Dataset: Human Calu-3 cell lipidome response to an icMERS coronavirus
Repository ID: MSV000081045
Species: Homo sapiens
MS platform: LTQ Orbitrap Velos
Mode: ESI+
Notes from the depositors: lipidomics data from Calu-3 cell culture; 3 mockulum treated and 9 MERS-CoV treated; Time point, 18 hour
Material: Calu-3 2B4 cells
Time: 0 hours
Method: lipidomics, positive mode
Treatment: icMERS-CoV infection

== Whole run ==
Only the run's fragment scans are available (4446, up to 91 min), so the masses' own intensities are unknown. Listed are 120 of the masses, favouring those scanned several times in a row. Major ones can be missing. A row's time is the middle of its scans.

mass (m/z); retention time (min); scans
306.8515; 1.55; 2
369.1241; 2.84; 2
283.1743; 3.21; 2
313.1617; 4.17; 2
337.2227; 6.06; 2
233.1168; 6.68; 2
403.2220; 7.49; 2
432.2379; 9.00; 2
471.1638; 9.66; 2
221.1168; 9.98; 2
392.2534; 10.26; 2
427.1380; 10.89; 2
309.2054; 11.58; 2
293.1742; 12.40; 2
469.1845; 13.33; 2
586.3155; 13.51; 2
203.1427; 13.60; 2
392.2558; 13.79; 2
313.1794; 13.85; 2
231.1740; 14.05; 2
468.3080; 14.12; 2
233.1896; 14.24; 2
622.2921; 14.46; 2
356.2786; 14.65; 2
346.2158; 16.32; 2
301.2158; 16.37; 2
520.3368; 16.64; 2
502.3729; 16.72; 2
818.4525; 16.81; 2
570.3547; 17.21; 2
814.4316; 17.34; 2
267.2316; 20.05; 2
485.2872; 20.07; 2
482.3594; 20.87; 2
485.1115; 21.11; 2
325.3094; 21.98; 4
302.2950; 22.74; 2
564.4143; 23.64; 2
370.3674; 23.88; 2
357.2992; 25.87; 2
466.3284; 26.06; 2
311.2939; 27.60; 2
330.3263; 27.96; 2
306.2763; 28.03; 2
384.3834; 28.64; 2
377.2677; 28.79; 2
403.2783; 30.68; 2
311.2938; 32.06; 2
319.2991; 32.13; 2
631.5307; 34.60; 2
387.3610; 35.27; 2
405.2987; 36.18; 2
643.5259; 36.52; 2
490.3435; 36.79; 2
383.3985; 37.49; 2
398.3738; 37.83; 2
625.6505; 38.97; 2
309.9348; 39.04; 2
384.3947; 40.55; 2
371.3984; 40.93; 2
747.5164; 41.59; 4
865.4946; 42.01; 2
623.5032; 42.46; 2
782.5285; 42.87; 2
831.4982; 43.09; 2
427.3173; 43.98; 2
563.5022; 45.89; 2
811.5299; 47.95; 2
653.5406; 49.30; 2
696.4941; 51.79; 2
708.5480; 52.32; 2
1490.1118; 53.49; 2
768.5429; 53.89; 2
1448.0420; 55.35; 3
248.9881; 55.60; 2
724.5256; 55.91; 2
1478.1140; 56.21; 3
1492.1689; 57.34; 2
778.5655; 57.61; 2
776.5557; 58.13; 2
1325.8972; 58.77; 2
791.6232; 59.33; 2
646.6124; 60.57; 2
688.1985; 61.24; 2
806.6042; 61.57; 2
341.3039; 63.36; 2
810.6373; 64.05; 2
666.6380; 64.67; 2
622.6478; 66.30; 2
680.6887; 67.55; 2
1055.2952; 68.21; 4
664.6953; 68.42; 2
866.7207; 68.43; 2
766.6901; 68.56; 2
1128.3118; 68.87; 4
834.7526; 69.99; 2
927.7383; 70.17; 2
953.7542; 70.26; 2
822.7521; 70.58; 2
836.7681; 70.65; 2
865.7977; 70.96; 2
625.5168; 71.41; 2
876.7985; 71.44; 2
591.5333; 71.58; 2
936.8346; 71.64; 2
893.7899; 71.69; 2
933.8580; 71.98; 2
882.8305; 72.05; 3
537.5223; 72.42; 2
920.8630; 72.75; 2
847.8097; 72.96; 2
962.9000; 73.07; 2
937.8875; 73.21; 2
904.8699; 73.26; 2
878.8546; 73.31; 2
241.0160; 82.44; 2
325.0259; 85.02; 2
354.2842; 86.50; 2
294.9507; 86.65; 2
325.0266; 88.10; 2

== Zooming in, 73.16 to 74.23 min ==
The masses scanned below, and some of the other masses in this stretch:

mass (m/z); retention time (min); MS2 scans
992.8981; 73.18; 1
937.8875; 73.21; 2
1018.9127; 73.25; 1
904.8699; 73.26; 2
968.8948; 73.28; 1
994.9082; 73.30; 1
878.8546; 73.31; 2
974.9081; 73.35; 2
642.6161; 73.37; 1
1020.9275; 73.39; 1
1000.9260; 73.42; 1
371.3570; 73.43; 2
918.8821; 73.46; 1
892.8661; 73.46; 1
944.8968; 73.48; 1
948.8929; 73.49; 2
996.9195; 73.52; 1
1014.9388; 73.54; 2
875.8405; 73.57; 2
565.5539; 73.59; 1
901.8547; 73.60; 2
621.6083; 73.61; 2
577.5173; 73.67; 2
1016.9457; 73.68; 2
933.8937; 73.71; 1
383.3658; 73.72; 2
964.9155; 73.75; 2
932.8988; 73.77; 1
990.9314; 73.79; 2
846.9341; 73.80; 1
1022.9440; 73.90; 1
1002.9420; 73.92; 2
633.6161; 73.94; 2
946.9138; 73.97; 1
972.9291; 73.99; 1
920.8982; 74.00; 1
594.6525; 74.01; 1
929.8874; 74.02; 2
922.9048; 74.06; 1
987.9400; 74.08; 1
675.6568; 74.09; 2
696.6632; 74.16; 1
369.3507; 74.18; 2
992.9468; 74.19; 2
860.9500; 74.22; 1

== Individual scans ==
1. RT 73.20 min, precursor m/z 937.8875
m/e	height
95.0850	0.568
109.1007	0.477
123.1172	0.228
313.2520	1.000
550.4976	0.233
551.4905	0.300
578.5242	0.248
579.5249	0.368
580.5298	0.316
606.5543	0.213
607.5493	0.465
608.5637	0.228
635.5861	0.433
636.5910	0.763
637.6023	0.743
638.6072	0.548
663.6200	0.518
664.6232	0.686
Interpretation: Tentative composition C58H117N2O6+. This ion alone may not settle the call. Estimated probability 0.65.
Assigned peaks: 95.0850 C7H11+; 109.1007 C8H13+; 123.1172 C9H15+; 313.2520 C22H33O+; 580.5298 C36H70NO4+; 636.5910 C40H78NO4+; 638.6072 C40H80NO4+; 664.6232 C42H82NO4+

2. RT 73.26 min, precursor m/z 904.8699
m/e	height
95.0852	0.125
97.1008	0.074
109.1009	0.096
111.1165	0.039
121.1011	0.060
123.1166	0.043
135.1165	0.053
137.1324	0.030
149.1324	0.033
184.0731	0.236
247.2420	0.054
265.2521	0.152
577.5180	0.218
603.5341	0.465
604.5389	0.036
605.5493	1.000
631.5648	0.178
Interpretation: Tentative composition C58H114NO5+.
Assigned peaks: 95.0852 C7H11+; 97.1008 C7H13+; 109.1009 C8H13+; 121.1011 C9H13+; 123.1166 C9H15+; 135.1165 C10H15+; 247.2420 C18H31+; 265.2521 C18H33O+; 577.5180 C37H69O4+; 605.5493 C39H73O4+

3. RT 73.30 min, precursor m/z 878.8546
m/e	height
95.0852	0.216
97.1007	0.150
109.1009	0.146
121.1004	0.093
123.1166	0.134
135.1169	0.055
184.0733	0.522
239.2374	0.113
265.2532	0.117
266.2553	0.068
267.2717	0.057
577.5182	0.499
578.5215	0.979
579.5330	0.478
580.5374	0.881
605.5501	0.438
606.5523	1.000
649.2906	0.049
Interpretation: Small ions: 135.1169 C10H15+, 123.1166 C9H15+, 121.1004 C9H13+, 109.1009 C8H13+, 97.1007 C7H13+, 95.0852 C7H11+.

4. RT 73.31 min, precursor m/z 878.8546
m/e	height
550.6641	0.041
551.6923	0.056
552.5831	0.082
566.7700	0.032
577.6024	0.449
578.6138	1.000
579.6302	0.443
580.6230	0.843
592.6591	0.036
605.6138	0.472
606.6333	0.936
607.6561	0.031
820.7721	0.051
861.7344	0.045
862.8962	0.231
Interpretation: Tentative composition C56H112NO5+. This scan alone may not settle the call.

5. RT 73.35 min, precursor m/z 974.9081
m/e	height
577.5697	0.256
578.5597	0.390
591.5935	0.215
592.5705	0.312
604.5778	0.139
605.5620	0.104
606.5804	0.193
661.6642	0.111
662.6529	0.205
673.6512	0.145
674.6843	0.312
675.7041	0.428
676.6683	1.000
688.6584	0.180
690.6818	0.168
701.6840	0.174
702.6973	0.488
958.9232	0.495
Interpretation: Tentative composition C62H120NO6+.

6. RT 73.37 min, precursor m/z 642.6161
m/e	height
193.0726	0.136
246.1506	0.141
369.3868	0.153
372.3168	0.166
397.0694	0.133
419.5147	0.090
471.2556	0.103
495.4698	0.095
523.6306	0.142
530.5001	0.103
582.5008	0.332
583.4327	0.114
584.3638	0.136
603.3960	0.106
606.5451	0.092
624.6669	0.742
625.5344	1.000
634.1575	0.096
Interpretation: Tentative composition C43H80NO2+. This scan alone may not settle the call.

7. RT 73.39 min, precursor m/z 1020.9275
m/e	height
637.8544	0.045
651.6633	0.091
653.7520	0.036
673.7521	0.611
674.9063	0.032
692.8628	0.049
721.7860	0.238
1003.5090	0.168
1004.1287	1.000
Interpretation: Tentative composition C67H122NO5+. This scan alone may not settle the call.

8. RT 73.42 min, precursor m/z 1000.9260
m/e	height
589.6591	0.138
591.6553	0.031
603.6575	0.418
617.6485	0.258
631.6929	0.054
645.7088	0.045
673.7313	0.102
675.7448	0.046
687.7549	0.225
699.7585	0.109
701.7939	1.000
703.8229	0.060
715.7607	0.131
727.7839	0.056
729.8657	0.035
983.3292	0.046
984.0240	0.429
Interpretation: Tentative composition C64H122NO6+. This scan alone may not settle the call.

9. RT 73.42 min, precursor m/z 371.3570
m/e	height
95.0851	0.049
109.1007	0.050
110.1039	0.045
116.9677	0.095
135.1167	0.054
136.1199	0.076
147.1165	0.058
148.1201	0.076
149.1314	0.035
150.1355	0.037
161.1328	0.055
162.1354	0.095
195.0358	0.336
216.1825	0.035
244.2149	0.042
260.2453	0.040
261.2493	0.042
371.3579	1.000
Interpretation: Small ions: 161.1328 C12H17+, 147.1165 C11H15+, 135.1167 C10H15+, 109.1007 C8H13+, 95.0851 C7H11+.

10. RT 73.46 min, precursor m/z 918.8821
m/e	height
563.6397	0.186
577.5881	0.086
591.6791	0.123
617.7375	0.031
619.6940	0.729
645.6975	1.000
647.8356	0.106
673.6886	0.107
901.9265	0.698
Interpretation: Tentative composition C59H116NO5+. This scan alone may not settle the call.

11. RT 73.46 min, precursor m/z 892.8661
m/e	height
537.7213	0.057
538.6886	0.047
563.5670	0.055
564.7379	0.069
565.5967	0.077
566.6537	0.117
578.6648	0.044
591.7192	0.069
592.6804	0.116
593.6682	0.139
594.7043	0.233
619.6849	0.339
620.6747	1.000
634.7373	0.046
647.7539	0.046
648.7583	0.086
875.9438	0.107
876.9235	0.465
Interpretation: Tentative composition C57H114NO5+. This scan alone may not settle the call.

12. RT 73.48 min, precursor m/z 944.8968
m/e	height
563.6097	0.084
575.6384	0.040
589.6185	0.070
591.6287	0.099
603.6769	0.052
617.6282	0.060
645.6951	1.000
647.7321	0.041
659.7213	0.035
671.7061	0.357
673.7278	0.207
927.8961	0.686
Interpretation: Tentative composition C61H118NO5+. This scan alone may not settle the call.

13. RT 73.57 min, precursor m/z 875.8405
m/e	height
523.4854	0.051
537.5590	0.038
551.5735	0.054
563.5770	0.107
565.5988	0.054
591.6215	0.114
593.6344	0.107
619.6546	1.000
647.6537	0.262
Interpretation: Ion formula C57H111O5+; adduct and structure open. This scan alone may not settle the call.

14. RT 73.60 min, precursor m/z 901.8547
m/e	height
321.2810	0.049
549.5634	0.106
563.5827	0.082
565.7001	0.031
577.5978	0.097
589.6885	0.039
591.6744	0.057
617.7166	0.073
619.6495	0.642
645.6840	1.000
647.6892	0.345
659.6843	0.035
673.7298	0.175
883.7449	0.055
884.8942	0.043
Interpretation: Ion formula C59H113O5+; adduct and structure open. This scan alone may not settle the call. Much of the strong signal is not assigned to this ion.

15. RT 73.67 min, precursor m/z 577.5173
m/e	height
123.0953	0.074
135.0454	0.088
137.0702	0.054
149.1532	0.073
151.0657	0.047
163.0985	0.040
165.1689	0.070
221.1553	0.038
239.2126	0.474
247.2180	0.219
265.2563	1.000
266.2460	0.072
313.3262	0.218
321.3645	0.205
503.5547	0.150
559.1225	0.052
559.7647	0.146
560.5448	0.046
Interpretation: Tentative composition C37H69O4+. This scan alone may not settle the call.

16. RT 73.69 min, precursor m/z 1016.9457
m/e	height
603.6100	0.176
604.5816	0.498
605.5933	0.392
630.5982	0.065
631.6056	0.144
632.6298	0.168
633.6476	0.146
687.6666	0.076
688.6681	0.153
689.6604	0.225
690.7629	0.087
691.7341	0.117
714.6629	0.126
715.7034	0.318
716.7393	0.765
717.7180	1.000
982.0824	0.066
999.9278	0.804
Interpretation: Tentative composition C65H124NO6+. The selected precursor is its M+2 isotope peak.

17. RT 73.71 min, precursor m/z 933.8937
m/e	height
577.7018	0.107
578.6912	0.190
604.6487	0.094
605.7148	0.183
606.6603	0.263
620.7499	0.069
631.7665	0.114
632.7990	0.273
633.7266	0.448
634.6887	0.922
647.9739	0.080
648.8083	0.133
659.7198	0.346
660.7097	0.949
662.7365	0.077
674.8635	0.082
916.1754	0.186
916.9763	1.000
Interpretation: Tentative composition C59H117N2O5+. This scan alone may not settle the call.

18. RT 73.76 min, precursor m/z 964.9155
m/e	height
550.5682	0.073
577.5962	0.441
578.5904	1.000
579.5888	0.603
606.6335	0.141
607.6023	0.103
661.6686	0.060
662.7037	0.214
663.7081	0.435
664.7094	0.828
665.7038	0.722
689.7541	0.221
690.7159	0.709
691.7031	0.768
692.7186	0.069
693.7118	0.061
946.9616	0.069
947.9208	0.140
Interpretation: Tentative composition C61H120NO6+. The selected precursor is its M+2 isotope peak.

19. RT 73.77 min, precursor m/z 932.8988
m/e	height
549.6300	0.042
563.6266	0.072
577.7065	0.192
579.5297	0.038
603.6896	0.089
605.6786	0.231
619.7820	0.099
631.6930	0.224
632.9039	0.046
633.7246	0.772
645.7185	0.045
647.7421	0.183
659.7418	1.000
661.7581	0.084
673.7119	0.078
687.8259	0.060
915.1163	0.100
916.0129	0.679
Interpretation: Tentative composition C60H118NO5+.
Assigned peaks: 549.6300 C39H81+; 633.7246 C45H93+; 647.7421 C46H95+; 659.7418 C47H95+; 661.7581 C47H97+

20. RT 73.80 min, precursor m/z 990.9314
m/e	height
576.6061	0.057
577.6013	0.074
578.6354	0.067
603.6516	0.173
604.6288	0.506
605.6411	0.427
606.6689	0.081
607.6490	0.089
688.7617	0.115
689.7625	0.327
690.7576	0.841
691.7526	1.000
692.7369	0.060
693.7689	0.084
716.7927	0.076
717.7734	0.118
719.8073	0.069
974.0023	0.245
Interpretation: Tentative composition C63H122NO6+. The selected precursor is its M+2 isotope peak. Estimated probability 0.66.

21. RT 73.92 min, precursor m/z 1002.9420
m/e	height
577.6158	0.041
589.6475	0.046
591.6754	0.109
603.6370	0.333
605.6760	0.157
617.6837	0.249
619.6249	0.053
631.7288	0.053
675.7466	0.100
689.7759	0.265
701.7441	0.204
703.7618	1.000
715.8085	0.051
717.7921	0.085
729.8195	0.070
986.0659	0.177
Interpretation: Tentative composition C64H124NO6+. This scan alone may not settle the call.

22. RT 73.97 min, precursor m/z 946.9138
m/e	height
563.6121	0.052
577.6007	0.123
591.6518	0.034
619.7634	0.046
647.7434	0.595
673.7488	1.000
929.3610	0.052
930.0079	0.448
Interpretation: Tentative composition C61H120NO5+. This scan alone may not settle the call.

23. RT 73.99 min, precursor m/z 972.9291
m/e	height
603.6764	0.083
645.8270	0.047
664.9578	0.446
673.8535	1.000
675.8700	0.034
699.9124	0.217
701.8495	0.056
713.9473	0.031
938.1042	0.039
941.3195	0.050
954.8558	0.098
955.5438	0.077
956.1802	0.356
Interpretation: Tentative composition C63H122NO5+. This scan alone may not settle the call.

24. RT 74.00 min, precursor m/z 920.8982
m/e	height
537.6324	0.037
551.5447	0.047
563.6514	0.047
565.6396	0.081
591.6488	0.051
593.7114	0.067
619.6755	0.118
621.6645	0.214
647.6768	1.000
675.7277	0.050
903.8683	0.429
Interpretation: Tentative composition C59H118NO5+. This scan alone may not settle the call.

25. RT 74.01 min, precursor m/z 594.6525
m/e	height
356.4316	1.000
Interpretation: Ion formula C40H84NO+; adduct and structure open. This scan alone may not settle the call. Much of the strong signal is not assigned to this ion.

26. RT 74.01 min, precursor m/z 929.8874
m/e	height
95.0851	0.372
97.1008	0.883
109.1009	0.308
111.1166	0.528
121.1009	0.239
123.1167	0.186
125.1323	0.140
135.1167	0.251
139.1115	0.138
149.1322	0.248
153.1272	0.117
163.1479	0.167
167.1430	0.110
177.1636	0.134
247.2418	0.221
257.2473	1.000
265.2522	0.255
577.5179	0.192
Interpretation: C61H117O5+; most likely C61H116O5 as [M+H]+. No structure assigned. Estimated probability 0.81.
Assigned peaks: 95.0851 C7H11+; 97.1008 C7H13+; 109.1009 C8H13+; 111.1166 C8H15+; 121.1009 C9H13+; 123.1167 C9H15+; 125.1323 C9H17+; 135.1167 C10H15+; 139.1115 C9H15O+; 149.1322 C11H17+; 153.1272 C10H17O+; 163.1479 C12H19+; 167.1430 C11H19O+; 177.1636 C13H21+; 247.2418 C18H31+; 257.2473 C16H33O2+; 265.2522 C18H33O+; 577.5179 C37H69O4+

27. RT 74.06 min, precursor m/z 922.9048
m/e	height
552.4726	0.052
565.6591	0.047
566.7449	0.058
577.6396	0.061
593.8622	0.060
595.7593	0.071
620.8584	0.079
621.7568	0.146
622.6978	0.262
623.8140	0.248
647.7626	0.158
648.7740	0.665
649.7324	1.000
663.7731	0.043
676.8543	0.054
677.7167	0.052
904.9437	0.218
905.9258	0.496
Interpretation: Tentative composition C59H118NO5+. The selected precursor is its M+2 isotope peak.

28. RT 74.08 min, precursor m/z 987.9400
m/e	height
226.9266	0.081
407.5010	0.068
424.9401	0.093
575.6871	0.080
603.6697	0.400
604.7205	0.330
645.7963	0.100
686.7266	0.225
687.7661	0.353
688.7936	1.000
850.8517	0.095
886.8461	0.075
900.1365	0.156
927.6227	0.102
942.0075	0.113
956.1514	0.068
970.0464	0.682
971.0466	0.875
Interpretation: Tentative composition C63H123N2O5+. This ion alone may not settle the call.

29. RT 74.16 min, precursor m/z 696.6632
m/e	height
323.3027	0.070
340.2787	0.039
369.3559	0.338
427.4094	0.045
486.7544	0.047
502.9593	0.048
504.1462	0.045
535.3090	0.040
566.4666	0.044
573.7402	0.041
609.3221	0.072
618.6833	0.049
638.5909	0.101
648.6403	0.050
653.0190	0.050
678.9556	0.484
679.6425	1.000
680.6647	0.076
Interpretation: Tentative composition C47H86NO2+. This scan alone may not settle the call.

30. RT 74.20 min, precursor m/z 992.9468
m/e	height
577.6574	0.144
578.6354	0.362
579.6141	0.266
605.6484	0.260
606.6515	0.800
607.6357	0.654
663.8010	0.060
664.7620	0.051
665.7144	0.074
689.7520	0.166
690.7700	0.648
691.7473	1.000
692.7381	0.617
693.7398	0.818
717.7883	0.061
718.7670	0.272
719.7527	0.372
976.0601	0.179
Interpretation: Tentative composition C63H124NO6+. The selected precursor is its M+2 isotope peak.

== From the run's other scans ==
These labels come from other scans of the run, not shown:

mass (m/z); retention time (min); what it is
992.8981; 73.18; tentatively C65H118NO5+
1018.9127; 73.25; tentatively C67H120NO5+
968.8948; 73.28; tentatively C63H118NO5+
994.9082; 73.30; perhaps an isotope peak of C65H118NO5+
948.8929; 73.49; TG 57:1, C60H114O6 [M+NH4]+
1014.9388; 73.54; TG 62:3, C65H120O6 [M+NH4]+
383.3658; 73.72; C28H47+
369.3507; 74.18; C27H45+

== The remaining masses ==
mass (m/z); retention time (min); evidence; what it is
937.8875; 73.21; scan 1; tentatively C58H117N2O6+
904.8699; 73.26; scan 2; tentatively C58H114NO5+
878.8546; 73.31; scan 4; tentatively C56H112NO5+
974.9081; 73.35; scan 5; tentatively C62H120NO6+
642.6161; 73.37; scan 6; tentatively C43H80NO2+
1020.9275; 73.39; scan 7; tentatively C67H122NO5+
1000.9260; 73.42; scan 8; tentatively C64H122NO6+
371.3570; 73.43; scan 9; no label
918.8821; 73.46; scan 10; tentatively C59H116NO5+
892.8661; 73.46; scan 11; tentatively C57H114NO5+
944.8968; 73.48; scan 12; tentatively C61H118NO5+
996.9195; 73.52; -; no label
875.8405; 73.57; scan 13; probably C57H111O5+
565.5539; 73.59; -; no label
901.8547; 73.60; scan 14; probably C59H113O5+ (the spectrum may be mixed)
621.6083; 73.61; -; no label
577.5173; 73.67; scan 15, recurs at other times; tentatively C37H69O4+ (perhaps background, or a peak's tail)
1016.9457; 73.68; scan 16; perhaps an isotope peak of C65H124NO6+
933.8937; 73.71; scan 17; tentatively C59H117N2O5+
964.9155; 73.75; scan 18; perhaps an isotope peak of C61H120NO6+
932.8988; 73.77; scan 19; tentatively C60H118NO5+
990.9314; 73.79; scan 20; perhaps an isotope peak of C63H122NO6+
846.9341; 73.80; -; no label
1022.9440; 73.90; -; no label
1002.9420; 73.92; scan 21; tentatively C64H124NO6+
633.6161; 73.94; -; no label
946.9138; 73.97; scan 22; tentatively C61H120NO5+
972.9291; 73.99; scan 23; tentatively C63H122NO5+
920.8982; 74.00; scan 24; tentatively C59H118NO5+
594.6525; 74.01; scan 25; probably C40H84NO+ (the spectrum may be mixed)
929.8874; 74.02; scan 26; probably C61H116O5 [M+H]+
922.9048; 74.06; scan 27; perhaps an isotope peak of C59H118NO5+
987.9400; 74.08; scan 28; tentatively C63H123N2O5+
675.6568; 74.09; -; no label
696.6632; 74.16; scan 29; tentatively C47H86NO2+
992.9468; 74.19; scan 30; perhaps an isotope peak of C63H124NO6+
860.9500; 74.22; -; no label